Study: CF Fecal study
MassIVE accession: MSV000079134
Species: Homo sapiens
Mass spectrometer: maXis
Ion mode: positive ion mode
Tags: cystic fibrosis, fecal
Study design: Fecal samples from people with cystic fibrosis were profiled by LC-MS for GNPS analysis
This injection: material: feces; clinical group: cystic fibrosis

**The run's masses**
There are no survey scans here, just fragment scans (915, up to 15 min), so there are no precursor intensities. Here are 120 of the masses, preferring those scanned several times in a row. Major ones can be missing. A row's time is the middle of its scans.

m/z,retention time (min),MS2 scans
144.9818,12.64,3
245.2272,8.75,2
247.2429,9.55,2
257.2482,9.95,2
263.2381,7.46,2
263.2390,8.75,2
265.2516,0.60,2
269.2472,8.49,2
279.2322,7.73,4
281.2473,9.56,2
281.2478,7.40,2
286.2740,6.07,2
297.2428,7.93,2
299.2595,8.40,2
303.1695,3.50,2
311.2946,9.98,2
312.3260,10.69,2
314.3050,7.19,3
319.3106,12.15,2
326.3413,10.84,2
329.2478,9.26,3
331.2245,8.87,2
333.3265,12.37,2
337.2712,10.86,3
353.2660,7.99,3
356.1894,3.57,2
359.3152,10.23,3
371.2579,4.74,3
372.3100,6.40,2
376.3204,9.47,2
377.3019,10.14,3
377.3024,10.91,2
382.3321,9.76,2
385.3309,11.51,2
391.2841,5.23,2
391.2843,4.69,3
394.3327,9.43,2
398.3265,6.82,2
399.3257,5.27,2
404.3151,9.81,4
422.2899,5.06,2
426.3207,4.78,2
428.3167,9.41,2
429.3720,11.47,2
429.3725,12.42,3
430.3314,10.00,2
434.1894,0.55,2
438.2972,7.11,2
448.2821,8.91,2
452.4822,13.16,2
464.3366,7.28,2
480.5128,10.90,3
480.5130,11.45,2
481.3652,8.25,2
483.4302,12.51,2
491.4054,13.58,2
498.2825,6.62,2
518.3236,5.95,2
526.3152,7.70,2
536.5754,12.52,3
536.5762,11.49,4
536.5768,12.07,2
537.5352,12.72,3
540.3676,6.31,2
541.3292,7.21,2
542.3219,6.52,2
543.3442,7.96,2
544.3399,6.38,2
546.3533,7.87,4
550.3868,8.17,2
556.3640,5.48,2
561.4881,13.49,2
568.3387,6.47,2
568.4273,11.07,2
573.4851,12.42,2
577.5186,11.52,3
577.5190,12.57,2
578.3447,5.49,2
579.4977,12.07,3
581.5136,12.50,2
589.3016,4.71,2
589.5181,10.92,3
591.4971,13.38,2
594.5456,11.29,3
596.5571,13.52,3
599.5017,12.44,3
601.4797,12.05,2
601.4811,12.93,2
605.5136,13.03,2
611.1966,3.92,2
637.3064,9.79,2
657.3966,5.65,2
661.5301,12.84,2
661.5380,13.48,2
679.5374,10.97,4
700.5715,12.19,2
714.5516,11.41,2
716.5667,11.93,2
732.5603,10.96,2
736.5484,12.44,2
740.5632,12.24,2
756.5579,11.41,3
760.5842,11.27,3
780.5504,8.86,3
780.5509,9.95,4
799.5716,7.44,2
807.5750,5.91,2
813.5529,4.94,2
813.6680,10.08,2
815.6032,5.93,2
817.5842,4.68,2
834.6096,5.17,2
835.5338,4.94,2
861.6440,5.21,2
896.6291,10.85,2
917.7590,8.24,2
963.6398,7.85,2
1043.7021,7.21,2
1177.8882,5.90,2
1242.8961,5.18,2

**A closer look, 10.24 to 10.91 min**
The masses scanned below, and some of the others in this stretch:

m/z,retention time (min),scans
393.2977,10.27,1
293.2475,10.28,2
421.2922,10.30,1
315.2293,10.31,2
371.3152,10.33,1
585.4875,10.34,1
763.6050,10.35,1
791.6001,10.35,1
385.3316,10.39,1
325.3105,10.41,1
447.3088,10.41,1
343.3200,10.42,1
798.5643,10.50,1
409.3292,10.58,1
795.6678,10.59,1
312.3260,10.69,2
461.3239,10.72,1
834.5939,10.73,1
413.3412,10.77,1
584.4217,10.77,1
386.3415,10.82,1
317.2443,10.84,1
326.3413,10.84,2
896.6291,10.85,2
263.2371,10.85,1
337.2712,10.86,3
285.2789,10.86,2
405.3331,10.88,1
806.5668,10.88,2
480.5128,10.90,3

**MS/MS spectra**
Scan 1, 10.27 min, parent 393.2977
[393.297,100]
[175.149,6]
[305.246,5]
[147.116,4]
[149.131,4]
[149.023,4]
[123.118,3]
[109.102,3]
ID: [M+Na]+ of C22H42O4; a weak lead is 12-butanoyloxyoctadecanoic acid, CCCCCCC(CCCCCCCCCCC(=O)O)OC(=O)CCC or something close to it. Estimated probability 0.51. Class: Fatty Acyls. Another ion of the same compound would help confirm this.
Fragment ions:
- 147.116 = C11H15+
- 149.131 = C11H17+
- 175.149 = C13H19+
- 393.297 = C22H42NaO4+ (precursor)

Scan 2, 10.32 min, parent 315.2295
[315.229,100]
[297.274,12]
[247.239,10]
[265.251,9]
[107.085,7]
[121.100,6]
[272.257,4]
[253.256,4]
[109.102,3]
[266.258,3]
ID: Composition C19H32NaO2+; not identified further. Another ion of the same compound would help confirm this.

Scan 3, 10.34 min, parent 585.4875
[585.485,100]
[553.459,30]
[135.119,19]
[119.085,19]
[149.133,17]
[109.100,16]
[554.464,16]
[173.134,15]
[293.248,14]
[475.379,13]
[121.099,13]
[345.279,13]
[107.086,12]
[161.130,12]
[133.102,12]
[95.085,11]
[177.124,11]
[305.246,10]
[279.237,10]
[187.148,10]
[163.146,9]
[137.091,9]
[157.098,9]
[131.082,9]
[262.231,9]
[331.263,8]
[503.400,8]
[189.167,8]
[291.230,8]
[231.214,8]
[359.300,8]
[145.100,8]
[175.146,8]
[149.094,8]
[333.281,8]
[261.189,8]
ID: Ion formula probably C38H65O4+. A better scan would help confirm this.

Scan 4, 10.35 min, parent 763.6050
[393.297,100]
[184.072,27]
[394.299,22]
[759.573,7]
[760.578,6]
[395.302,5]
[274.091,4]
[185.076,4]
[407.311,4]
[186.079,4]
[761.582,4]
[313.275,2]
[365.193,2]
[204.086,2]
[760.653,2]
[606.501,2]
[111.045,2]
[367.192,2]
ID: Comes out with scan 1, and the two masses fit one molecule, C22H42O4, as [M+Na]+ there and [2M+Na]+ here. That would make the ion C44H84NaO8+.
Fragment ions:
- 393.297 = C22H42NaO4+
- 407.311 = C23H44NaO4+

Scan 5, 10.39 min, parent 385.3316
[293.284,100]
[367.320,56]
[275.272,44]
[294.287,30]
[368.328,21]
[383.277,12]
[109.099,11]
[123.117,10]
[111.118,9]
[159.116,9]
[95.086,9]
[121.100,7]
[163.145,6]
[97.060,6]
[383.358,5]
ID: Tentatively the lipid MG 20:1 (C23H44O4, [M+H]+). Estimated probability 0.60.
Fragment ions:
- 95.086 = C7H11+
- 111.118 = C8H15+
- 121.100 = C9H13+
- 123.117 = C9H15+
- 159.116 = C12H15+
- 275.272 = C20H35+
- 293.284 = C20H37O+ (C3H8O3 lost)
- 367.320 = C23H43O3+ (H2O lost)

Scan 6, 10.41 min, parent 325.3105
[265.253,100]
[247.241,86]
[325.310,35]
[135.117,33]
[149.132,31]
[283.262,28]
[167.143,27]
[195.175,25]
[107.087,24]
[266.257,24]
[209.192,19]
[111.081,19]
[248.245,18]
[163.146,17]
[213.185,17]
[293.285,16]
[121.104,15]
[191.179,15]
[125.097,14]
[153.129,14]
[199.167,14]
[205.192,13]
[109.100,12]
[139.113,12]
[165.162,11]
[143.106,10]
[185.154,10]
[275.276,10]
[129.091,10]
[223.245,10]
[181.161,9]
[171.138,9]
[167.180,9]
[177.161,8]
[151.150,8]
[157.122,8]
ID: C21H41O2+; most likely C21H40O2 as [M+H]+. No structure assigned. Estimated probability 0.85. Class: Fatty Acyls.
Fragment ions:
- 111.081 = C7H11O+
- 129.091 = C7H13O2+ (C14H28 lost)
- 135.117 = C10H15+
- 143.106 = C8H15O2+ (C13H26 lost)
- 149.132 = C11H17+
- 157.122 = C9H17O2+ (C12H24 lost)
- 167.143 = C11H19O+ (C10H22O lost)
- 167.180 = C12H23+ (C9H18O2 lost)
- 171.138 = C10H19O2+ (C11H22 lost)
- 185.154 = C11H21O2+ (C10H20 lost)
- 195.175 = C13H23O+ (C8H18O lost)
- 213.185 = C13H25O2+ (C8H16 lost)
- 247.241 = C18H31+
- 265.253 = C18H33O+ (C3H8O lost)
- 283.262 = C18H35O2+ (C3H6 lost)
- 293.285 = C20H37O+ (CH4O lost)
- 325.310 = C21H41O2+ (precursor)

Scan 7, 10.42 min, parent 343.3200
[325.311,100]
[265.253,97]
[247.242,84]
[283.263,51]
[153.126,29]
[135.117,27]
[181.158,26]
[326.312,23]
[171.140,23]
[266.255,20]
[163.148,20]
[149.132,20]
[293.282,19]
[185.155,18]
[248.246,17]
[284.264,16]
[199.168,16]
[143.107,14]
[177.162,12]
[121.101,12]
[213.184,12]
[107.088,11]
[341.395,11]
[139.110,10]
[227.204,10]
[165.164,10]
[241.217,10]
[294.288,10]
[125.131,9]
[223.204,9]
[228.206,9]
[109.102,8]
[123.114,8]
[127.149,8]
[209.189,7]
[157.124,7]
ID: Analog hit: Methyl 12-hydroxyoctadecanoate | CCCCCCC(O)CCCCCCCCCCC(=O)OC | [M+H]+ | delta +28.0313 | +C2H4. So [M+H]+ of C21H42O3. The link is tentative.
Fragment ions:
- 109.102 = C8H13+
- 121.101 = C9H13+
- 135.117 = C10H15+
- 143.107 = C8H15O2+
- 149.132 = C11H17+
- 153.126 = C10H17O+
- 163.148 = C12H19+
- 165.164 = C12H21+
- 181.158 = C12H21O+
- 199.168 = C12H23O2+ (C9H20O lost)
- 213.184 = C13H25O2+ (C8H18O lost)
- 241.217 = C15H29O2+ (C6H14O lost)
- 247.242 = C18H31+
- 265.253 = C18H33O+
- 293.282 = C20H37O+
- 325.311 = C21H41O2+ (H2O lost)

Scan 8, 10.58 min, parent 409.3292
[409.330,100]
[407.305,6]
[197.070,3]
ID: Composition C23H46NaO4+; not identified further. Another ion of the same compound would help confirm this.

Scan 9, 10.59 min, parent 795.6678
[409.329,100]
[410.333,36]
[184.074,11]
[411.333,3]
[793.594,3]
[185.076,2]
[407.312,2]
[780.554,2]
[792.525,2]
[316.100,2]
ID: Tentatively the lipid MG 20:0 (C23H46O4, [2M+Na]+). Another ion of the same compound would help confirm this. Estimated probability 0.56.

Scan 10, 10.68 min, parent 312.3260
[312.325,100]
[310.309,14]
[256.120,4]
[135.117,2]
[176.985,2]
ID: Composition C20H42NO+; not identified further.

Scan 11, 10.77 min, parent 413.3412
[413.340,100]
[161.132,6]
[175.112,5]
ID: C28H45O2+; most likely C28H44O2 as [M+H]+. No structure assigned. Estimated probability 0.89. Class: Steroids and steroid derivatives. A better scan would help confirm this.
Fragment ions:
- 161.132 = C12H17+
- 175.112 = C12H15O+
- 413.340 = C28H45O2+ (precursor)
Chance of each structure for C28H44O2 [M+H]+:
- 1alpha-hydroxyvitamin D2, C=C1C(=CC=C2CCCC3(C)C2CCC3C(C)C=CC(C)C(C)C)CC(O)CC1O (0.41)
- C=C(CCC(C)C1CCC2C3=C(CCC21C)C1(C)CCC(=O)CC1CC3O)C(C)C (0.11)
- C=C(CCC(C)C1CCC2C3=C(CCC21C)C1(C)CCC(O)CC1C(=C)O3)C(C)C (0.05)
- other (0.43)

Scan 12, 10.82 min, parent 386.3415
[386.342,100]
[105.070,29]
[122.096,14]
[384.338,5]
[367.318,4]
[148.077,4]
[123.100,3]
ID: C26H44NO+; most likely C26H43NO as [M+H]+. No structure assigned. Estimated probability 0.97. Class: Fatty Acyls.
Fragment ions:
- 105.070 = C8H9+
- 122.096 = C8H12N+

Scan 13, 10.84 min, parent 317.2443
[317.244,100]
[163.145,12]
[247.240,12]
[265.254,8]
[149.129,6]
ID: Ion formula probably C19H34NaO2+. Estimated probability 0.54.

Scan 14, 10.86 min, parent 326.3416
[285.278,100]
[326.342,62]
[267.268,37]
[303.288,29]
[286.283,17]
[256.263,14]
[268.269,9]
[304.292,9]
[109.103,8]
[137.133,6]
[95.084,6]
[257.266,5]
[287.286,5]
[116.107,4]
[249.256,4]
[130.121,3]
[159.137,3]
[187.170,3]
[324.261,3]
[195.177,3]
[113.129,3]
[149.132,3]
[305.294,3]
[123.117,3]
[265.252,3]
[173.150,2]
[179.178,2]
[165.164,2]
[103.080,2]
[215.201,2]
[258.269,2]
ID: Composition C21H44NO+; not identified further. A better scan would help confirm this. Much of the strong signal is not assigned to this ion.

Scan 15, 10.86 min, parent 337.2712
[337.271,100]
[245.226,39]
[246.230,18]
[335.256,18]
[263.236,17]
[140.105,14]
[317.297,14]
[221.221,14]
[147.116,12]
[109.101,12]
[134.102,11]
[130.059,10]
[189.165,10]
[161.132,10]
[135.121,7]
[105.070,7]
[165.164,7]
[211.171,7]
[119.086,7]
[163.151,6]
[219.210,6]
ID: Small ions: 119.086 C9H11+, 109.101 C8H13+, 105.070 C8H9+.

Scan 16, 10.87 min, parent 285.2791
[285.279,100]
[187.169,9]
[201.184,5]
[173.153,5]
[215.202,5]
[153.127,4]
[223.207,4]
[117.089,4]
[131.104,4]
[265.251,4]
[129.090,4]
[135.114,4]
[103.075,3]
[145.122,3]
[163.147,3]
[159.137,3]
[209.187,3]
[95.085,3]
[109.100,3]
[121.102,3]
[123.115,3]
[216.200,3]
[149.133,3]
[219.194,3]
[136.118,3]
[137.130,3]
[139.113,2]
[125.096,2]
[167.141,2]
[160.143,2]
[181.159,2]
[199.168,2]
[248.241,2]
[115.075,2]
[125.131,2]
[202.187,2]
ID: [M+H]+ of C18H36O2; a weak lead is Methyl heptadecanoate, CCCCCCCCCCCCCCCCC(=O)OC or something close to it.

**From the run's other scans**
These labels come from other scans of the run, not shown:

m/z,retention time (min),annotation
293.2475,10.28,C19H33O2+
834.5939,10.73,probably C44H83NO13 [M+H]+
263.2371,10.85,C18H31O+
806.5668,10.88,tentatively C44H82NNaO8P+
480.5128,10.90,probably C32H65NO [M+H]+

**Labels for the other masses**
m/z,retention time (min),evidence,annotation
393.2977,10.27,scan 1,"tentatively 12-butanoyloxyoctadecanoic acid or an isomer, C22H42O4 [M+Na]+"
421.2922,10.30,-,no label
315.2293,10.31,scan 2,probably C19H32NaO2+
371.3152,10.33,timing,probably [M+H]+ of the molecule that gives 393.2977 (tentatively 12-butanoyloxyoctadecanoic acid or an isomer)
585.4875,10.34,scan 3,tentatively C38H65O4+
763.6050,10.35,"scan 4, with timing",probably [2M+Na]+ of the molecule that gives 393.2977 (tentatively 12-butanoyloxyoctadecanoic acid or an isomer)
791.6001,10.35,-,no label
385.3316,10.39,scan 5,"tentatively MG 20:1, C23H44O4 [M+H]+"
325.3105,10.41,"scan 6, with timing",probably [M+H-H2O]+ of the molecule that gives 343.3200 (C21H42O3)
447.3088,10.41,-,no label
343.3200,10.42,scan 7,probably C21H42O3 [M+H]+
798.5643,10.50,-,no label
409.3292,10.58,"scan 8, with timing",probably [M+Na]+ of the molecule that gives 795.6678 (tentatively MG 20:0)
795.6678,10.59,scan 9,"tentatively MG 20:0, C23H46O4 [2M+Na]+"
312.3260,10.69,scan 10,probably C20H42NO+
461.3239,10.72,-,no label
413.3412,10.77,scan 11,probably C28H44O2 [M+H]+
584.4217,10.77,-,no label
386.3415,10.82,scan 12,probably C26H43NO [M+H]+
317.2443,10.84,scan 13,tentatively C19H34NaO2+
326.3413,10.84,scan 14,probably C21H44NO+ (the spectrum may be mixed)
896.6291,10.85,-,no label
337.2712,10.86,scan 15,no label
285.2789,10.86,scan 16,"tentatively Methyl heptadecanoate or an isomer, C18H36O2 [M+H]+, often an added standard"
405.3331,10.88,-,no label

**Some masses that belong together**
- At 10.27 min, 3 masses probably come from one molecule, tentatively 12-butanoyloxyoctadecanoic acid or an isomer (C22H42O4): 393.2977 [M+Na]+, 371.3152 [M+H]+ and 763.6050 [2M+Na]+.
- At 10.42 min, 2 masses probably come from one molecule, C21H42O3: 343.3200 [M+H]+ and 325.3105 [M+H-H2O]+.
- At 10.59 min, 2 masses probably come from one molecule, tentatively MG 20:0 (C23H46O4): 795.6678 [2M+Na]+ and 409.3292 [M+Na]+.